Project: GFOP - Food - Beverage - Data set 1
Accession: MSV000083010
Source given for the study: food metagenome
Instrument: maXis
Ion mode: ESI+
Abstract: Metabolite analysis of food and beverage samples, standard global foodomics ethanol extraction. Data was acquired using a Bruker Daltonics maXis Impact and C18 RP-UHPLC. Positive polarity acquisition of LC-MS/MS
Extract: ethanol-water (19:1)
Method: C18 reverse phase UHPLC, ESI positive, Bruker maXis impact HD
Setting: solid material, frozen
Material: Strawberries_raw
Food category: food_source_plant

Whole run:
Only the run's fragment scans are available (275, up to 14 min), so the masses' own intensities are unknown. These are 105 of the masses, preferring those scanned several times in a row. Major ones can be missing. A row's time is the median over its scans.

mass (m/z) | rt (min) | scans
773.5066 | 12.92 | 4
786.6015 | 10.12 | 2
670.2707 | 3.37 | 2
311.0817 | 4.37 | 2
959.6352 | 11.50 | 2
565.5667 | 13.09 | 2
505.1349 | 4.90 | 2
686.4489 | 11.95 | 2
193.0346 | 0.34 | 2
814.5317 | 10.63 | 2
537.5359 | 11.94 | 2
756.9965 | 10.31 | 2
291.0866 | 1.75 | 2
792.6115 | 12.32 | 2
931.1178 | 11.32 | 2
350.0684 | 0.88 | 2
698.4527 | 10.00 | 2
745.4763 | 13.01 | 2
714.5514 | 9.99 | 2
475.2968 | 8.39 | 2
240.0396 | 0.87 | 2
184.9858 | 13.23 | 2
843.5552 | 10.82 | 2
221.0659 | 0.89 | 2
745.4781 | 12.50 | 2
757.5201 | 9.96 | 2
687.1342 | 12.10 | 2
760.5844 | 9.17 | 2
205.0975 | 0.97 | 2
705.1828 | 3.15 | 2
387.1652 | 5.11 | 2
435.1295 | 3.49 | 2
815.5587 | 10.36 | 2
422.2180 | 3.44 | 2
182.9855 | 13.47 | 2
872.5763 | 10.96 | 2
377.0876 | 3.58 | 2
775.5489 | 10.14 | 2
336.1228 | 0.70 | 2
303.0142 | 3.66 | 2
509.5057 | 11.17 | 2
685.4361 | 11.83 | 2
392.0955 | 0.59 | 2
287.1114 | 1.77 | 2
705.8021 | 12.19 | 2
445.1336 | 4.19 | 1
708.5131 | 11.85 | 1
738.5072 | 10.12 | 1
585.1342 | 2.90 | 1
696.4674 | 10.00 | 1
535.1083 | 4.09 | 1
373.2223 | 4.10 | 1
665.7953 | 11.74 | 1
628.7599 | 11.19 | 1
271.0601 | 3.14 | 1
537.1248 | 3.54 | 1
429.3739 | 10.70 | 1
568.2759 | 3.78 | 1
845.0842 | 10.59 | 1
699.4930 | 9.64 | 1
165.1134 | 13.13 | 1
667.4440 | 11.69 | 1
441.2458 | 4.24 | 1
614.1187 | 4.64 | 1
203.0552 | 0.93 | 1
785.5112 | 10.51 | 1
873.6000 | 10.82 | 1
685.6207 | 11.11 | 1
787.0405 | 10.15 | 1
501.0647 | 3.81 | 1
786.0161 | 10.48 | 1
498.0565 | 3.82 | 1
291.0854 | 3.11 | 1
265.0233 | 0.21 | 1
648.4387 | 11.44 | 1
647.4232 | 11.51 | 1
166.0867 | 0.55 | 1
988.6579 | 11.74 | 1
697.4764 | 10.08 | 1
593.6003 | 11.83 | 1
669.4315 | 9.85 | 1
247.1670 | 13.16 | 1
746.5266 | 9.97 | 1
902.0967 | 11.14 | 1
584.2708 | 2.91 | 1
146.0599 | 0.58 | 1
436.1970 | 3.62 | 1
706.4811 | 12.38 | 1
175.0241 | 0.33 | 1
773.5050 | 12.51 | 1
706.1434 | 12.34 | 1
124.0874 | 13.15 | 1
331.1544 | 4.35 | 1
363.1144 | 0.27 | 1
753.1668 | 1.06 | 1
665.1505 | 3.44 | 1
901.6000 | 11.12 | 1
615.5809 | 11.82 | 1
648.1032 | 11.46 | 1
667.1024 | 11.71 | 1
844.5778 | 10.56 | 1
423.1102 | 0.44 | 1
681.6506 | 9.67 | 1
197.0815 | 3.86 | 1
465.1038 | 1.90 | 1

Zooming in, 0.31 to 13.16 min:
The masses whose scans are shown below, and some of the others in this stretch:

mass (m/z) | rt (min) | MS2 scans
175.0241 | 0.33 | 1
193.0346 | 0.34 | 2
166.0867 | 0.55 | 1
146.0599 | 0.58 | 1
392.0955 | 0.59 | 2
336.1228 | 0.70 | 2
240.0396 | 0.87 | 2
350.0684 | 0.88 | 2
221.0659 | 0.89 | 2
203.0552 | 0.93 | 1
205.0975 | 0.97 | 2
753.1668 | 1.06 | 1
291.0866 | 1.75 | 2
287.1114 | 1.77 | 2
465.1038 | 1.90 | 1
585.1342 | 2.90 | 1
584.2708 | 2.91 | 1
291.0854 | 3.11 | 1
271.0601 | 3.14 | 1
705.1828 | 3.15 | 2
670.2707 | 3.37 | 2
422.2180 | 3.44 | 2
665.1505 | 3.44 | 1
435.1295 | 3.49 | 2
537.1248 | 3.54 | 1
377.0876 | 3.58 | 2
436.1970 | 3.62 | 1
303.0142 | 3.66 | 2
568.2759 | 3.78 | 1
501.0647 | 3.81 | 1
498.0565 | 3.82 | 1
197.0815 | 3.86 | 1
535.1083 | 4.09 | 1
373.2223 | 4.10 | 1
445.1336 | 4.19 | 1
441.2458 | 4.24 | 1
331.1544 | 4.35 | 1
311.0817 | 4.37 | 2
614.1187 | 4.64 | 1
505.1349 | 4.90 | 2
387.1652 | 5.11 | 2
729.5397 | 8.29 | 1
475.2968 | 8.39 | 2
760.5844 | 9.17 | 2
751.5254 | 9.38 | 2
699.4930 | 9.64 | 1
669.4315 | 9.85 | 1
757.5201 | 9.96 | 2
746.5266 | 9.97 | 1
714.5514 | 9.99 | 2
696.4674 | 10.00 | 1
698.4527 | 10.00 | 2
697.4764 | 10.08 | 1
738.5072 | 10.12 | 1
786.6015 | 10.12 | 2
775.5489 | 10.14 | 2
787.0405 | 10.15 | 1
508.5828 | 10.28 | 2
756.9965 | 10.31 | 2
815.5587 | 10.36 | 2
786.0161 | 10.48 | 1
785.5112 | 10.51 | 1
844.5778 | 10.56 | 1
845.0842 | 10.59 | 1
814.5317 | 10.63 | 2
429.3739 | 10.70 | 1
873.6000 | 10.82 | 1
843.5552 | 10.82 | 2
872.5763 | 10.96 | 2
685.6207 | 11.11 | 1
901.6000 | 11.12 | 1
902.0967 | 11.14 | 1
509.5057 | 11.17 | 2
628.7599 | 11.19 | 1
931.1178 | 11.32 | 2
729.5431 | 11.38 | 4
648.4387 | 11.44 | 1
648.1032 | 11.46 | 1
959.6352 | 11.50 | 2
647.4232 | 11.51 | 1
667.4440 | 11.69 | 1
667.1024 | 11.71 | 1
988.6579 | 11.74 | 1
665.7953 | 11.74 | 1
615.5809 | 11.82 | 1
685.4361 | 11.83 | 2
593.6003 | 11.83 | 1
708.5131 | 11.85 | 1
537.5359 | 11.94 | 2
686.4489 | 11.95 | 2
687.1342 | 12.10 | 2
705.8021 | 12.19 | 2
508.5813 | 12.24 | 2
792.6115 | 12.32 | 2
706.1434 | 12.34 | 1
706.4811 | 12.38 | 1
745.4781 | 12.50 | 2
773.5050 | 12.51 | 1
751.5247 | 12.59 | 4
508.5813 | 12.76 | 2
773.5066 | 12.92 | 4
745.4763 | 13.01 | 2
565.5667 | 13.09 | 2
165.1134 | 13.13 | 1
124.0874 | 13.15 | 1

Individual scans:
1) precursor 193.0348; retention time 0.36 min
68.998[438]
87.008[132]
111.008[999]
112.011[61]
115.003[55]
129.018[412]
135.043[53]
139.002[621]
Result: Putatively Citric acid (C6H8O7, [M+H]+): OC(=O)C(O)(CC(=O)O)CC(=O)O. (Carboxylic acids and derivatives).
Fragment ions: 68.998: C3HO2+ | 87.008: C3H3O3+ | 111.008: C5H3O3+ | 115.003: C4H3O4+ (C2H6O3 lost) | 129.018: C5H5O4+ (CH2O2 + H2O lost)

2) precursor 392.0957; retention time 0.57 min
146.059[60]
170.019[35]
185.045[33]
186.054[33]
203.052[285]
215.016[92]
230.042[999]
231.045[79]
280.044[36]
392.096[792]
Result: Ion C16H19NNaO9+, likely [M+Na]+ of C16H19NO9; structure open.
Fragment ions: 146.059: C9H8NO+ | 203.052: C6H12NaO6+ | 215.016: C6H8NaO7+ | 230.042: C10H9NNaO4+ | 392.096: C16H19NNaO9+ (precursor)
Structure candidates for C16H19NO9 [M+Na]+, most likely first: O=C(O)CC1(OC2OC(CO)C(O)C(O)C2O)C(=O)Nc2ccccc21, p=0.16 | none of these, p=0.84

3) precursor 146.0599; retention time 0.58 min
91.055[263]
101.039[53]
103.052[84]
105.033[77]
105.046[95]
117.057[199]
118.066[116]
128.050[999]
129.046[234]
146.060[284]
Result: The ion is C9H8NO+. Class: Isoquinolines and derivatives.
Fragment ions: 91.055: C7H7+ (C2HNO lost) | 101.039: C8H5+ (CH3NO lost) | 105.033: C7H5O+ (C2H3N lost) | 117.057: C8H7N+• | 118.066: C8H8N+ (CO lost) | 128.050: C9H6N+ (H2O lost) | 146.060: C9H8NO+ (precursor)

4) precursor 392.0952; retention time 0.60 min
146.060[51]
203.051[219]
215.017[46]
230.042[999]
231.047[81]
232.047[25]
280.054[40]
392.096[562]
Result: Ion C16H19NNaO9+, likely [M+Na]+ of C16H19NO9; structure open.
Fragment ions: 146.060: C9H8NO+ | 215.017: C6H8NaO7+ | 230.042: C10H9NNaO4+ | 392.096: C16H19NNaO9+ (precursor)
Structure candidates for C16H19NO9 [M+Na]+, most likely first: O=C(O)CC1(OC2OC(CO)C(O)C(O)C2O)C(=O)Nc2ccccc21, p=0.16 | none of these, p=0.84

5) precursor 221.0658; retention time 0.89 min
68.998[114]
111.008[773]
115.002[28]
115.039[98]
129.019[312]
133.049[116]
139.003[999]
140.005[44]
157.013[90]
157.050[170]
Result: Ion C8H13O7+, likely [M+H]+ of C8H12O7; structure open. Class: Carboxylic acids and derivatives.
Fragment ions: 68.998: C3HO2+ | 111.008: C5H3O3+ | 115.039: C5H7O3+ | 129.019: C5H5O4+ (C3H8O3 lost) | 133.049: C5H9O4+ (C3H4O3 lost) | 157.013: C6H5O5+ | 157.050: C7H9O4+ (CH2O2 + H2O lost)
Structure candidates for C8H12O7 [M+H]+, most likely first: 2-(2-ethoxy-2-oxoethyl)-2-hydroxybutanedioic acid, CCOC(=O)CC(O)(CC(=O)O)C(=O)O, p=0.40 | Citronensauredimethylester, COC(=O)CC(O)(CC(=O)OC)C(=O)O, p=0.04 | 3-ethoxycarbonyl-3-hydroxypentanedioic acid, CCOC(=O)C(O)(CC(=O)O)CC(=O)O, p=0.03 | none of these, p=0.53

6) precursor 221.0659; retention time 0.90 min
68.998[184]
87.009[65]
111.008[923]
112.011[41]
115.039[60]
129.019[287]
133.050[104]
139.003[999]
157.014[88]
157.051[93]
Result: Ion C8H13O7+, likely [M+H]+ of C8H12O7; structure open. Class: Carboxylic acids and derivatives.
Fragment ions: 68.998: C3HO2+ | 111.008: C5H3O3+ | 115.039: C5H7O3+ | 129.019: C5H5O4+ (C3H8O3 lost) | 133.050: C5H9O4+ (C3H4O3 lost) | 157.014: C6H5O5+
Structure candidates for C8H12O7 [M+H]+, most likely first: 2-(2-ethoxy-2-oxoethyl)-2-hydroxybutanedioic acid, CCOC(=O)CC(O)(CC(=O)O)C(=O)O, p=0.40 | Citronensauredimethylester, COC(=O)CC(O)(CC(=O)OC)C(=O)O, p=0.04 | 3-ethoxycarbonyl-3-hydroxypentanedioic acid, CCOC(=O)C(O)(CC(=O)O)CC(=O)O, p=0.03 | none of these, p=0.53

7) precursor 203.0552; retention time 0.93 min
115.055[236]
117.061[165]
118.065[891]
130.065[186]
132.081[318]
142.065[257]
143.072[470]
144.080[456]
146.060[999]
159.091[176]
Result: The ion is C8H11O6+. This scan alone may not settle the call. Much of the strong signal is not assigned to this ion.

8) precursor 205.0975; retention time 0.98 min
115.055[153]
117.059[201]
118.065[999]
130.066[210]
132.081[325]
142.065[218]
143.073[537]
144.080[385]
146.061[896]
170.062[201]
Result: Tryptophan, C11H12N2O2, [M+H]+, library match (level 2). SMILES NC(Cc1c[nH]c2ccccc12)C(=O)O. (Indoles and derivatives).
Fragment ions: 115.055: C9H7+ (C2H6N2O2 lost) | 118.065: C8H8N+ from *c1c[nH]c2ccccc12 | 130.066: C9H8N+ indolylmethyl (quinolinium) | 132.081: C9H10N+ from *Cc1c[nH]c2ccccc12 | 142.065: C10H8N+ (CH5NO2 lost) | 143.073: C10H9N+• | 144.080: C10H10N+ (CH3NO2 lost) | 146.061: C9H8NO+ (C2H5NO lost)

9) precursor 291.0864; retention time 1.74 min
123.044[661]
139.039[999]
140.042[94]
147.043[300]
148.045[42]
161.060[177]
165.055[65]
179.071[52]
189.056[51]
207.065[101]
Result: [M+H]+, C15H14O6, Oc1cc(O)c2c(c1)OC(c1ccc(O)c(O)c1)C(O)C2, epicatechin [level 2] Alternative with the same formula: 3`,4,4`,5,7-Pentahydroxyflavan (Oc1cc(O)c2c(c1)OC(c1ccc(O)c(O)c1)CC2O). (Phenylpropanoids and polyketides / Flavonoids).
Fragment ions: 123.044: C7H7O2+ | 139.039: C7H7O3+ | 161.060: C10H9O2+ | 165.055: C9H9O3+ | 179.071: C10H11O3+ | 207.065: C11H11O4+ (C4H4O2 lost)

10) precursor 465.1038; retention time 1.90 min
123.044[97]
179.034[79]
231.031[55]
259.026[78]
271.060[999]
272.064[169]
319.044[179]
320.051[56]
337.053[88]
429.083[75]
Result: The ion is C21H21O12+.
Fragment ions: 123.044: C7H7O2+ | 179.034: C9H7O4+ | 259.026: C13H7O6+ | 271.060: C15H11O5+ | 319.044: C15H11O8+ | 429.083: C21H17O10+ (2 H2O lost)

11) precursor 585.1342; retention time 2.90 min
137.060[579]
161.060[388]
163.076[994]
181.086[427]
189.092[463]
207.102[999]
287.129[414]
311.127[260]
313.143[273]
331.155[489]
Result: No confident formula. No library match.

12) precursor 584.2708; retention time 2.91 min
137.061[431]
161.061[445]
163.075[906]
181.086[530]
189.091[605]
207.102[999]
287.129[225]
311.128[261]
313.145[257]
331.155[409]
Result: Ion C28H42NO12+, likely [M+NH4]+ of C28H38O12; structure open.
Fragment ions: 137.061: C8H9O2+ | 161.061: C10H9O2+ | 163.075: C10H11O2+ | 181.086: C10H13O3+ | 189.091: C12H13O2+ | 207.102: C12H15O3+ | 287.129: C17H19O4+ | 311.128: C19H19O4+ | 313.145: C19H21O4+ | 331.155: C19H23O5+

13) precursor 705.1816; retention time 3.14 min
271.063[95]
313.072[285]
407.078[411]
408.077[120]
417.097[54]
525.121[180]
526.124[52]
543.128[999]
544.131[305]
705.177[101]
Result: The ion is C36H33O15+.
Fragment ions: 313.072: C17H13O6+ | 407.078: C22H15O8+ | 417.097: C24H17O7+ | 525.121: C30H21O9+ | 543.128: C30H23O10+ | 705.177: C36H33O15+ (precursor)

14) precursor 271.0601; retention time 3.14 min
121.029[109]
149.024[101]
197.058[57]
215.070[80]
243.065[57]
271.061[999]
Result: The ion is C15H11O5+.
Fragment ions: 121.029: C7H5O2+ | 149.024: C8H5O3+ | 215.070: C13H11O3+ (C2O2 lost) | 243.065: C14H11O4+ (CO lost) | 271.061: C15H11O5+ (precursor)

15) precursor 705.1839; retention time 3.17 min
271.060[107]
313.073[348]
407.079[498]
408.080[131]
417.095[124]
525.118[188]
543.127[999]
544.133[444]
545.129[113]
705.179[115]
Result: The ion is C36H33O15+.
Fragment ions: 271.060: C15H11O5+ | 313.073: C17H13O6+ | 407.079: C22H15O8+ | 417.095: C24H17O7+ | 525.118: C30H21O9+ | 543.127: C30H23O10+ | 705.179: C36H33O15+ (precursor)

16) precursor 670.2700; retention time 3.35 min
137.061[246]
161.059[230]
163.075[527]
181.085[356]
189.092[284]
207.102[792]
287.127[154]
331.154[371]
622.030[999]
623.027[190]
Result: Ion C31H44NO15+, likely [M+NH4]+ of C31H40O15; structure open.
Fragment ions: 161.059: C10H9O2+ | 163.075: C10H11O2+ | 181.085: C10H13O3+ | 189.092: C12H13O2+ | 207.102: C12H15O3+ | 287.127: C17H19O4+ | 331.154: C19H23O5+

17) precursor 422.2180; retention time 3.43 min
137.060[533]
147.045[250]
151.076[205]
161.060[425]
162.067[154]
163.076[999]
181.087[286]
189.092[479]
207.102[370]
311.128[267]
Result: Ion C22H32NO7+, likely [M+NH4]+ of C22H28O7; structure open.
Fragment ions: 137.060: C8H9O2+ | 147.045: C9H7O2+ | 151.076: C9H11O2+ | 161.060: C10H9O2+ | 162.067: C10H10O2+• | 163.076: C10H11O2+ | 181.087: C10H13O3+ | 189.092: C12H13O2+ | 207.102: C12H15O3+ | 311.128: C19H19O4+

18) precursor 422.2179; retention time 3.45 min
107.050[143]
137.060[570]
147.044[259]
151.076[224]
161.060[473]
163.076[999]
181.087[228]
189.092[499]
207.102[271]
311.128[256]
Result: Ion C22H32NO7+, likely [M+NH4]+ of C22H28O7; structure open.
Fragment ions: 107.050: C7H7O+ | 137.060: C8H9O2+ | 147.044: C9H7O2+ | 151.076: C9H11O2+ | 161.060: C10H9O2+ | 163.076: C10H11O2+ | 181.087: C10H13O3+ | 189.092: C12H13O2+ | 207.102: C12H15O3+ | 311.128: C19H19O4+

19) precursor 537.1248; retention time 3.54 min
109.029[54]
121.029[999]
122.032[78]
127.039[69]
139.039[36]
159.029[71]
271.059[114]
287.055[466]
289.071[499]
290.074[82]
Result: The ion is C24H25O14+.
Fragment ions: 109.029: C6H5O2+ | 121.029: C7H5O2+ | 127.039: C6H7O3+ | 159.029: C6H7O5+ | 271.059: C15H11O5+ | 287.055: C15H11O6+ | 289.071: C15H13O6+

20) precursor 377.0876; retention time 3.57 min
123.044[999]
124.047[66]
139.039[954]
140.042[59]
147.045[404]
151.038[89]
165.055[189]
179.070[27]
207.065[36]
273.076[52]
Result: Ion C18H17O9+, likely [M+H]+ of C18H16O9; structure open. Class: Flavonoids.
Fragment ions: 123.044: C7H7O2+ | 139.039: C7H7O3+ | 147.045: C9H7O2+ | 151.038: C8H7O3+ | 165.055: C9H9O3+ | 273.076: C15H13O5+
Structure candidates for C18H16O9 [M+H]+, most likely first: O=C(O)CC(=O)OC1Cc2c(O)cc(O)cc2OC1c1ccc(O)c(O)c1 (in silico), p=0.18 | none of these, p=0.82

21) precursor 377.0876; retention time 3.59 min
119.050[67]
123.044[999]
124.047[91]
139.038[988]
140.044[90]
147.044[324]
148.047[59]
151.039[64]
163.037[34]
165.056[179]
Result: Ion C18H17O9+, likely [M+H]+ of C18H16O9; structure open. Class: Flavonoids.
Fragment ions: 119.050: C8H7O+ | 123.044: C7H7O2+ | 139.038: C7H7O3+ | 147.044: C9H7O2+ | 151.039: C8H7O3+ | 165.056: C9H9O3+
Structure candidates for C18H16O9 [M+H]+, most likely first: O=C(O)CC(=O)OC1Cc2c(O)cc(O)cc2OC1c1ccc(O)c(O)c1 (in silico), p=0.18 | none of these, p=0.82

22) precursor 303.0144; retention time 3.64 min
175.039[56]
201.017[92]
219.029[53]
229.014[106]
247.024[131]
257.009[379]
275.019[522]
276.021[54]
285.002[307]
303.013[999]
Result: [M+H]+ of Ellagic acid (C14H6O8); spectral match. O=c1oc2c(O)c(O)cc3c(=O)oc4c(O)c(O)cc1c4c23. Belongs to Phenylpropanoids and polyketides / Tannins.
Fragment ions: 219.029: C11H7O5+ (C3O3 lost) | 247.024: C12H7O6+ (C2O2 lost) | 275.019: C13H7O7+ (CO lost) | 303.013: C14H7O8+ (precursor)

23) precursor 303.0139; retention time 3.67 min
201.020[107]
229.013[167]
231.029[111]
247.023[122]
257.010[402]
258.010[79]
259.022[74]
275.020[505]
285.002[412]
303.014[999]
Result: Ellagic acid, C14H6O8, [M+H]+, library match (level 2). SMILES O=c1oc2c(O)c(O)cc3c(=O)oc4c(O)c(O)cc1c4c23. Belongs to Phenylpropanoids and polyketides > Tannins.
Fragment ions: 231.029: C12H7O5+ (C2O3 lost) | 247.023: C12H7O6+ (C2O2 lost) | 275.020: C13H7O7+ (CO lost) | 303.014: C14H7O8+ (precursor)

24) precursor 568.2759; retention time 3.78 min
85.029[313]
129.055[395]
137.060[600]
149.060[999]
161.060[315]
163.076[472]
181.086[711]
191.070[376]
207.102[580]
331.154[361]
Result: Ion C28H42NO11+, likely [M+NH4]+ of C28H38O11; structure open.
Fragment ions: 85.029: C4H5O2+ | 129.055: C6H9O3+ | 137.060: C8H9O2+ | 149.060: C9H9O2+ | 161.060: C10H9O2+ | 163.076: C10H11O2+ | 181.086: C10H13O3+ | 191.070: C11H11O3+ | 207.102: C12H15O3+ | 331.154: C19H23O5+

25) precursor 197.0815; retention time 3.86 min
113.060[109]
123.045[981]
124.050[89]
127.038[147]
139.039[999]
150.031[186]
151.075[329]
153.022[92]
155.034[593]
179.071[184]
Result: Tentatively 1-(2,4,6-trihydroxyphenyl)butan-1-one, CCCC(=O)c1c(O)cc(O)cc1O (C10H12O4, [M+H]+). Class: Organooxygen compounds.
Fragment ions: 113.060: C6H9O2+ (C4H4O2 lost) | 123.045: C7H7O2+ (C3H6O2 lost) | 139.039: C7H7O3+ (C3H6O lost) | 150.031: C8H6O3+• | 151.075: C9H11O2+ (CH2O2 lost) | 155.034: C7H7O4+ (C3H6 lost) | 179.071: C10H11O3+ (H2O lost)
Structure candidates for C10H12O4 [M+H]+, most likely first: 1-(2,4,6-trihydroxyphenyl)butan-1-one, CCCC(=O)c1c(O)cc(O)cc1O, p=0.53 | 2',4',5'-Trihydroxybutyrophenone, CCCC(=O)c1cc(O)c(O)cc1O, p=0.17 | 1-(2,3,5-trihydroxyphenyl)butan-1-one, CCCC(=O)c1cc(O)cc(O)c1O, p=0.03 | 1-(2,3,4-trihydroxyphenyl)butan-1-one, CCCC(=O)c1ccc(O)c(O)c1O, p=0.03 | none of these, p=0.24

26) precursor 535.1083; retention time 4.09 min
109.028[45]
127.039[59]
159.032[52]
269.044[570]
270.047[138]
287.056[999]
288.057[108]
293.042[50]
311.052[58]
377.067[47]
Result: Ion C24H23O14+, likely [M+H]+ of C24H22O14; structure open.
Fragment ions: 109.028: C6H5O2+ | 127.039: C6H7O3+ | 269.044: C15H9O5+ | 287.056: C15H11O6+ | 377.067: C21H13O7+

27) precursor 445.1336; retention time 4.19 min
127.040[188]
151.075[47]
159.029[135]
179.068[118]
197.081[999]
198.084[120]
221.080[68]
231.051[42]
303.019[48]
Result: Ion C19H25O12+, likely [M+H]+ of C19H24O12; structure open.
Fragment ions: 127.040: C6H7O3+ | 151.075: C9H11O2+ | 159.029: C6H7O5+ | 197.081: C10H13O4+ | 221.080: C12H13O4+ | 231.051: C9H11O7+

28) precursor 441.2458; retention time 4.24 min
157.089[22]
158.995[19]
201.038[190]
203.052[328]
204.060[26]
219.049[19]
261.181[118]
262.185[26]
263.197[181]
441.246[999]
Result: Ion C21H38NaO8+, likely [M+Na]+ of C21H38O8; structure open.
Fragment ions: 201.038: C6H10NaO6+ | 203.052: C6H12NaO6+ | 219.049: C8H11O7+ | 261.181: C15H26NaO2+ | 263.197: C15H28NaO2+ | 441.246: C21H38NaO8+ (precursor)

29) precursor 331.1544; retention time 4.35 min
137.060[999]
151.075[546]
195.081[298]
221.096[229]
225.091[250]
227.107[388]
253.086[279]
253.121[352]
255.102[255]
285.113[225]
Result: The ion is C19H23O5+.
Fragment ions: 137.060: C8H9O2+ | 151.075: C9H11O2+ | 195.081: C14H11O+ | 221.096: C16H13O+ | 225.091: C15H13O2+ | 227.107: C15H15O2+ | 253.086: C16H13O3+ | 255.102: C16H15O3+ (C3H8O2 lost) | 285.113: C17H17O4+ (C2H6O lost)

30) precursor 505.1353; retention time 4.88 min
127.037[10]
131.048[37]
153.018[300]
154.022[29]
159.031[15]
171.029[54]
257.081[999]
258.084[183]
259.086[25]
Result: The ion is C24H25O12+. Class: Flavonoids.
Fragment ions: 153.018: C7H5O4+ | 171.029: C7H7O5+ | 257.081: C15H13O4+

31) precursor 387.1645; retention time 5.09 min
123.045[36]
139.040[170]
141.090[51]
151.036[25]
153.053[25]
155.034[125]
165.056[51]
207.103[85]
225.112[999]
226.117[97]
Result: Ion C18H27O9+, likely [M+H]+ of C18H26O9; structure open. Class: Organooxygen compounds.
Fragment ions: 139.040: C7H7O3+ | 155.034: C7H7O4+ | 207.103: C12H15O3+ | 225.112: C12H17O4+

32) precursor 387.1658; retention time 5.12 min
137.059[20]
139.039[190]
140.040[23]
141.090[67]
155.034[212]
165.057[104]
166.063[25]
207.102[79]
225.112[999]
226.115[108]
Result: Ion C18H27O9+, likely [M+H]+ of C18H26O9; structure open. Class: Organooxygen compounds.
Fragment ions: 139.039: C7H7O3+ | 155.034: C7H7O4+ | 207.102: C12H15O3+ | 225.112: C12H17O4+

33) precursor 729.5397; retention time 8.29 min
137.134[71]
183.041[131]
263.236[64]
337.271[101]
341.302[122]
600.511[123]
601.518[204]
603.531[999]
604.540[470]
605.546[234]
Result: The ion is C41H78O8P+.

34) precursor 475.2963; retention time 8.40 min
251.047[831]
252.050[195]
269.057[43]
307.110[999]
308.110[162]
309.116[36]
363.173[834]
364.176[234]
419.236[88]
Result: Ion C28H44O4P+, likely [M+H]+ of C28H43O4P; structure open. Class: Organic phosphoric acids and derivatives.
Fragment ions: 251.047: C12H12O4P+ | 307.110: C16H20O4P+ | 363.173: C20H28O4P+ | 419.236: C24H36O4P+ (C4H8 lost)

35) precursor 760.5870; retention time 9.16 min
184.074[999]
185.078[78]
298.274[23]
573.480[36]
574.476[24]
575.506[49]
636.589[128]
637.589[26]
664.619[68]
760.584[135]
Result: phosphatidylcholine; PC 34:1; C42H82NO8P; [M+H]+.
Fragment ions: 184.074: C5H15NO4P+ | 575.506: C37H67O4+ | 636.589: C40H78NO4+ | 760.584: C42H83NO8P+ (precursor)

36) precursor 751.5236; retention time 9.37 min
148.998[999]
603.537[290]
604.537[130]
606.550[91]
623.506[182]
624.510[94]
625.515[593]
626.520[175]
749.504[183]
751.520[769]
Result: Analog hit: PG 36:2 | [M+Na]+ | delta -46.0055 | -CH2O2. Likely C41H77O8P, observed as [M+Na]+. Treat the relationship as a lead only.
Fragment ions: 148.998: C2H7NaO4P+ | 751.520: C41H77NaO8P+ (precursor)

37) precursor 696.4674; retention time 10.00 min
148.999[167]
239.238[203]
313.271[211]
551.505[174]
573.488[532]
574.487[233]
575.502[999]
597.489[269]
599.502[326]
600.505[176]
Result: No confident formula. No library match.

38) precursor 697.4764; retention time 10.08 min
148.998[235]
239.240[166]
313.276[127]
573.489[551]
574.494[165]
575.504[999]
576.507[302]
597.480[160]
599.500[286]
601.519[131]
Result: Ion C39H70O8P+, likely [M+H]+ of C39H69O8P; structure open. Class: Glycerophospholipids. This scan alone may not settle the call.
Fragment ions: 573.489: C37H65O4+ | 575.504: C37H67O4+ | 601.519: C39H69O4+ (HO4P lost)

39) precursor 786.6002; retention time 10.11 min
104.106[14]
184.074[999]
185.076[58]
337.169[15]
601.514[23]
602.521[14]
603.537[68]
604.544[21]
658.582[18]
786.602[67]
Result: Fragments are those of a phosphatidylcholine. Mass fits PC 36:2, C44H84NO8P, as [M+H]+.
Fragment ions: 184.074: C5H15NO4P+ | 603.537: C39H71O4+ | 786.602: C44H85NO8P+ (precursor)

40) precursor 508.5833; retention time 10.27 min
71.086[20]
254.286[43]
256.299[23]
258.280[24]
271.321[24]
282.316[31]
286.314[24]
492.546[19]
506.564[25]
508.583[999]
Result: The ion is C35H74N+. Class: Organonitrogen compounds.
Fragment ions: 71.086: C5H11+ | 254.286: C17H36N+ | 256.299: C17H38N+ | 282.316: C19H40N+ | 508.583: C35H74N+ (precursor)
Structure candidates for C35H74N [M]+, most likely first: dimethyl-octadecyl-pentadecylazanium, CCCCCCCCCCCCCCCCCC[N+](C)(C)CCCCCCCCCCCCCCC, p=0.09 | heptadecyl-hexadecyl-dimethylazanium, CCCCCCCCCCCCCCCCC[N+](C)(C)CCCCCCCCCCCCCCCC, p=0.04 | none of these, p=0.87

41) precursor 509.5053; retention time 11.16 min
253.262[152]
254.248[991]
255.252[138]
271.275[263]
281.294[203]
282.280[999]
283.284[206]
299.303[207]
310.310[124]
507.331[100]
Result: Ion C32H65N2O2+, likely [M+H]+ of C32H64N2O2; structure open. Class: Fatty Acyls.
Fragment ions: 254.248: C16H32NO+ | 271.275: C16H35N2O+ | 281.294: C18H37N2+ | 282.280: C18H36NO+ | 310.310: C20H40NO+
Structure candidates for C32H64N2O2 [M+H]+, most likely first: N-[2-(tetradecanoylamino)ethyl]hexadecanamide, CCCCCCCCCCCCCCCC(=O)NCCNC(=O)CCCCCCCCCCCCC, p=0.50 | none of these, p=0.50

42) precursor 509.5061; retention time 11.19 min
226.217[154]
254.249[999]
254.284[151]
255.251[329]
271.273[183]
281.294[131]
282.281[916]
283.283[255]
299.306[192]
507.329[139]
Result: Ion C32H65N2O2+, likely [M+H]+ of C32H64N2O2; structure open. Class: Fatty Acyls.
Fragment ions: 226.217: C14H28NO+ | 254.249: C16H32NO+ | 254.284: C17H36N+ | 281.294: C18H37N2+ | 282.281: C18H36NO+ | 299.306: C18H39N2O+
Structure candidates for C32H64N2O2 [M+H]+, most likely first: N-[2-(tetradecanoylamino)ethyl]hexadecanamide, CCCCCCCCCCCCCCCC(=O)NCCNC(=O)CCCCCCCCCCCCC, p=0.50 | none of these, p=0.50

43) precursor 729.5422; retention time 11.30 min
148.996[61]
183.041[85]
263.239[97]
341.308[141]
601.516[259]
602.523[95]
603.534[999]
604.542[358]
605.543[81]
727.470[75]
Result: Tentatively CCCCCC=CCC=CCCCCCCCC(=O)OC(COC(=O)CCCCCCCCCCCCCCCCC)COP(=O)(O)OCC or a related isomer (C41H77O8P, [M+H]+).
Fragment ions: 183.041: C5H12O5P+ | 263.239: C18H31O+ | 341.308: C21H41O3+ | 601.516: C39H69O4+ | 603.534: C39H71O4+ | 604.542: C39H72O4+•

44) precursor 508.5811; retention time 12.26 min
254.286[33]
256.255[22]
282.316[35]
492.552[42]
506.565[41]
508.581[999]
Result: The ion is C35H74N+.
Fragment ions: 254.286: C17H36N+ | 282.316: C19H40N+ | 492.552: C34H70N+ (CH4 lost) | 508.581: C35H74N+ (precursor)
Structure candidates for C35H74N [M]+, most likely first: hexadecyl-dioctyl-propylazanium, CCCCCCCCCCCCCCCC[N+](CCC)(CCCCCCCC)CCCCCCCC, p=0.07 | trioctyl(undecyl)azanium, CCCCCCCCCCC[N+](CCCCCCCC)(CCCCCCCC)CCCCCCCC, p=0.03 | tri(nonyl)-octylazanium, CCCCCCCCC[N+](CCCCCCCC)(CCCCCCCCC)CCCCCCCCC, p=0.03 | none of these, p=0.87

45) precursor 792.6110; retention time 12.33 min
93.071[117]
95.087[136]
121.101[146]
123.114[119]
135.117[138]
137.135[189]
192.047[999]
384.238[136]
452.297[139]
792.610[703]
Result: Small ions: 135.117 C10H15+, 121.101 C9H13+, 93.071 C7H9+. No confident formula. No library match.

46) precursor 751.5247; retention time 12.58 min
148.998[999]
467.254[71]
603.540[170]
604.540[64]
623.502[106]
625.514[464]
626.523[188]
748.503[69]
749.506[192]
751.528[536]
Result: Ion C41H77NaO8P+, likely [M+Na]+ of C41H77O8P; structure open. Class: Glycerophospholipids.
Fragment ions: 148.998: C2H7NaO4P+ | 467.254: C23H41NaO6P+ | 626.523: C39H71NaO4+• | 751.528: C41H77NaO8P+ (precursor)

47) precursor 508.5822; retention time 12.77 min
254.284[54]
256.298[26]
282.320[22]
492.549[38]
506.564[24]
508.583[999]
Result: The ion is C35H74N+. Class: Organonitrogen compounds.
Fragment ions: 254.284: C17H36N+ | 492.549: C34H70N+ (CH4 lost) | 508.583: C35H74N+ (precursor)
Structure candidates, most likely first: dodecyl-ethyl-octadecyl-propylazanium, CCCCCCCCCCCCCCCCCC[N+](CC)(CCC)CCCCCCCCCCCC as [M]+, p=0.07 | N-hexadecyl-N-methyloctadecan-1-amine, CCCCCCCCCCCCCCCCCCN(C)CCCCCCCCCCCCCCCC as [M+H]+, p=0.05 | dimethyl-octadecyl-pentadecylazanium, CCCCCCCCCCCCCCCCCC[N+](C)(C)CCCCCCCCCCCCCCC as [M]+, p=0.05 | trioctyl(undecyl)azanium, CCCCCCCCCCC[N+](CCCCCCCC)(CCCCCCCC)CCCCCCCC as [M]+, p=0.03 | none of these, p=0.80

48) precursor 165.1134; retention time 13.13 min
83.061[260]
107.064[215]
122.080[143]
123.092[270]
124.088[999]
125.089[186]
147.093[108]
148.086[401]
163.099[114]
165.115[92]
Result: The ion is C8H13N4+. This ion alone may not settle the call.
Fragment ions: 83.061: C4H7N2+ (C4H6N2 lost) | 123.092: C7H11N2+ (CH2N2 lost) | 124.088: C6H10N3+ (C2H3N lost) | 148.086: C8H10N3+ (NH3 lost) | 165.115: C8H13N4+ (precursor)

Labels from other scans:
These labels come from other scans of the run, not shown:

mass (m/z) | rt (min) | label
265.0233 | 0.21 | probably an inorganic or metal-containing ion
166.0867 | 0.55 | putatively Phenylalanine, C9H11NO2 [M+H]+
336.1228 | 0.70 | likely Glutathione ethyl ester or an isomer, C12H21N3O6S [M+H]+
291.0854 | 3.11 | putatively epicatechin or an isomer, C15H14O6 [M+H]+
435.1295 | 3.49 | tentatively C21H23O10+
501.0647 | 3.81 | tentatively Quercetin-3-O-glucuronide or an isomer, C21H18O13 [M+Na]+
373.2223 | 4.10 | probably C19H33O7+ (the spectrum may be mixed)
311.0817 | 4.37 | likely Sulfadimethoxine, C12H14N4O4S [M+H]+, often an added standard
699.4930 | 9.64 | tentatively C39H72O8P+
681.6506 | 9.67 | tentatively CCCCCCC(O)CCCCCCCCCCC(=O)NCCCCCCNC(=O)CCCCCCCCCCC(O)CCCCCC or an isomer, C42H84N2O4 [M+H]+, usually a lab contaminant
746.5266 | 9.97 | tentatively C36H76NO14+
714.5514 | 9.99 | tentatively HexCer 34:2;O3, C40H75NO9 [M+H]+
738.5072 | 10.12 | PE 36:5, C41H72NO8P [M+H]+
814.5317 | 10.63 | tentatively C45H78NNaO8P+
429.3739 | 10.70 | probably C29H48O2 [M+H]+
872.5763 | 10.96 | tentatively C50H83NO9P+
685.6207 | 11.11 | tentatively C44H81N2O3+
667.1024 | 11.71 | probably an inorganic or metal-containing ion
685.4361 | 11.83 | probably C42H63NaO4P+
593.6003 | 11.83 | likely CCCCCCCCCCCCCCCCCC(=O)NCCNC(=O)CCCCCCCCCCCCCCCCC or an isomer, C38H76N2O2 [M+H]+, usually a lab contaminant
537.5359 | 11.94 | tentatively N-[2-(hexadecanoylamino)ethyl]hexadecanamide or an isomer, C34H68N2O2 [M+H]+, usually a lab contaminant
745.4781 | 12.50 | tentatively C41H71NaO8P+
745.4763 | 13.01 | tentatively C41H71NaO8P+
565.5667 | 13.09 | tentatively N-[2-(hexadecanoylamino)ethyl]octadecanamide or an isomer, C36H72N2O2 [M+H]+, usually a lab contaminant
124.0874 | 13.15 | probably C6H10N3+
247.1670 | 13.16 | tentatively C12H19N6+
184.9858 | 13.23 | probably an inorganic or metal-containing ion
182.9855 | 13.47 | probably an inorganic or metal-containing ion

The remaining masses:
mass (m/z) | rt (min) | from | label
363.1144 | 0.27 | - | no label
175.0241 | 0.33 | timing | probably [M+H-H2O]+ of the molecule that gives 193.0346 (putatively Citric acid)
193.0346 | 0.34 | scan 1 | putatively Citric acid, C6H8O7 [M+H]+
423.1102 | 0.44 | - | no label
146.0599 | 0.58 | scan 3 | C9H8NO+
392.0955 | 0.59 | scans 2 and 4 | probably C16H19NO9 [M+Na]+
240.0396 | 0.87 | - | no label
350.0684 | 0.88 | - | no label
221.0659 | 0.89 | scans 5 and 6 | probably C8H12O7 [M+H]+
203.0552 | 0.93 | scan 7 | probably C8H11O6+ (the spectrum may be mixed)
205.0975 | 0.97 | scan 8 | putatively Tryptophan, C11H12N2O2 [M+H]+
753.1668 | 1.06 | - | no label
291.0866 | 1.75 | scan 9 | putatively epicatechin or an isomer, C15H14O6 [M+H]+
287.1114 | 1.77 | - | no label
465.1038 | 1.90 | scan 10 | C21H21O12+
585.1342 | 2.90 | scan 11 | no label
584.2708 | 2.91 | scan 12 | probably C28H38O12 [M+NH4]+
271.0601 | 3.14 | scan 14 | C15H11O5+
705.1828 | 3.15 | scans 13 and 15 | C36H33O15+
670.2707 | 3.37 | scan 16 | probably C31H40O15 [M+NH4]+
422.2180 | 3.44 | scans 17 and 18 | probably C22H28O7 [M+NH4]+
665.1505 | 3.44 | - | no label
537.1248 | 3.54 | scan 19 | C24H25O14+
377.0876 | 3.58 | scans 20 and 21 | probably C18H16O9 [M+H]+
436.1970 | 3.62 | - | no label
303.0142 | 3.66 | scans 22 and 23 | putatively Ellagic acid, C14H6O8 [M+H]+
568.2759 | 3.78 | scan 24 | probably C28H38O11 [M+NH4]+
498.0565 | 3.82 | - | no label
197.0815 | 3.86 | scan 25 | tentatively 1-(2,4,6-trihydroxyphenyl)butan-1-one, C10H12O4 [M+H]+
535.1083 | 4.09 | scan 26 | probably C24H22O14 [M+H]+
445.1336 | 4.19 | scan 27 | probably C19H24O12 [M+H]+
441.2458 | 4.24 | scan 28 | probably C21H38O8 [M+Na]+
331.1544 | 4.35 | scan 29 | C19H23O5+
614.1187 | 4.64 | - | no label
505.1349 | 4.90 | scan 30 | C24H25O12+
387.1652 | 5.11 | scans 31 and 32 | probably C18H26O9 [M+H]+
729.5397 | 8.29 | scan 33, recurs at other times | probably C41H78O8P+ (perhaps background, or a peak's tail)
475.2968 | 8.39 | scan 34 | probably C28H43O4P [M+H]+
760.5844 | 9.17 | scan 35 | PC 34:1, C42H82NO8P [M+H]+
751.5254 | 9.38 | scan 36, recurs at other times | probably C41H77O8P [M+Na]+ (perhaps background, or a peak's tail)
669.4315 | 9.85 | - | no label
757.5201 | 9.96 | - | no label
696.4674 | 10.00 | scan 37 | no label
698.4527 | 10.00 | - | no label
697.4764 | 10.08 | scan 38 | probably C39H69O8P [M+H]+
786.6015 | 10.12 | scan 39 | PC 36:2, C44H84NO8P [M+H]+
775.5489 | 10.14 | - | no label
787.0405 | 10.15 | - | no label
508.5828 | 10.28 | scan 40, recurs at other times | C35H74N+ (perhaps background, or a peak's tail)
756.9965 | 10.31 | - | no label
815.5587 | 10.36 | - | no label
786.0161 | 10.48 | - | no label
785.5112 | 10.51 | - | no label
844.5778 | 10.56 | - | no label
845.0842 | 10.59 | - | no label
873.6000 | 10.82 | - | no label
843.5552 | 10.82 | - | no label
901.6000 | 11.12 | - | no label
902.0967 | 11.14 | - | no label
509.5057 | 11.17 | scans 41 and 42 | probably C32H64N2O2 [M+H]+
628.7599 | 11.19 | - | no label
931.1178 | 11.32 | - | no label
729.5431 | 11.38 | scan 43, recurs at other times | tentatively CCCCCC=CCC=CCCCCCCCC(=O)OC(COC(=O)CCCCCCCCCCCCCCCCC)COP(=O)(O)OCC or an isomer, C41H77O8P [M+H]+ (perhaps background, or a peak's tail)
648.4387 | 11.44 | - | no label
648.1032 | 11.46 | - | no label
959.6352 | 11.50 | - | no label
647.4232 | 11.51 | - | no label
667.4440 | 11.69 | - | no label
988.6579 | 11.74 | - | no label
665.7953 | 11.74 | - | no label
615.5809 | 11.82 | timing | probably [M+Na]+ of the molecule that gives 593.6003 (C38H76N2O2), usually a lab contaminant
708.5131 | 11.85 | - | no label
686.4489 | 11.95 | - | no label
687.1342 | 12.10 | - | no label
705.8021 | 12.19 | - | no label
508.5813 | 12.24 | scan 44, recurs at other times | C35H74N+ (perhaps background, or a peak's tail)
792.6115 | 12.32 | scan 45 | no label
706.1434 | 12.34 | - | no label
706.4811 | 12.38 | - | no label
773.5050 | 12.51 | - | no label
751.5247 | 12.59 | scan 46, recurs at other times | probably C41H77O8P [M+Na]+ (perhaps background, or a peak's tail)
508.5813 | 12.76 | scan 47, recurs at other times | C35H74N+ (perhaps background, or a peak's tail)
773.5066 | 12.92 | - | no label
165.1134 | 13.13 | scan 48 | probably C8H13N4+

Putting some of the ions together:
- At 0.34 min, 2 masses probably come from one molecule, putatively Citric acid (C6H8O7): 193.0346 [M+H]+ and 175.0241 [M+H-H2O]+.
- At 11.83 min, 2 masses probably come from one molecule, likely CCCCCCCCCCCCCCCCCC(=O)NCCNC(=O)CCCCCCCCCCCCCCCCC or an isomer (C38H76N2O2), usually a lab contaminant: 593.6003 [M+H]+ and 615.5809 [M+Na]+.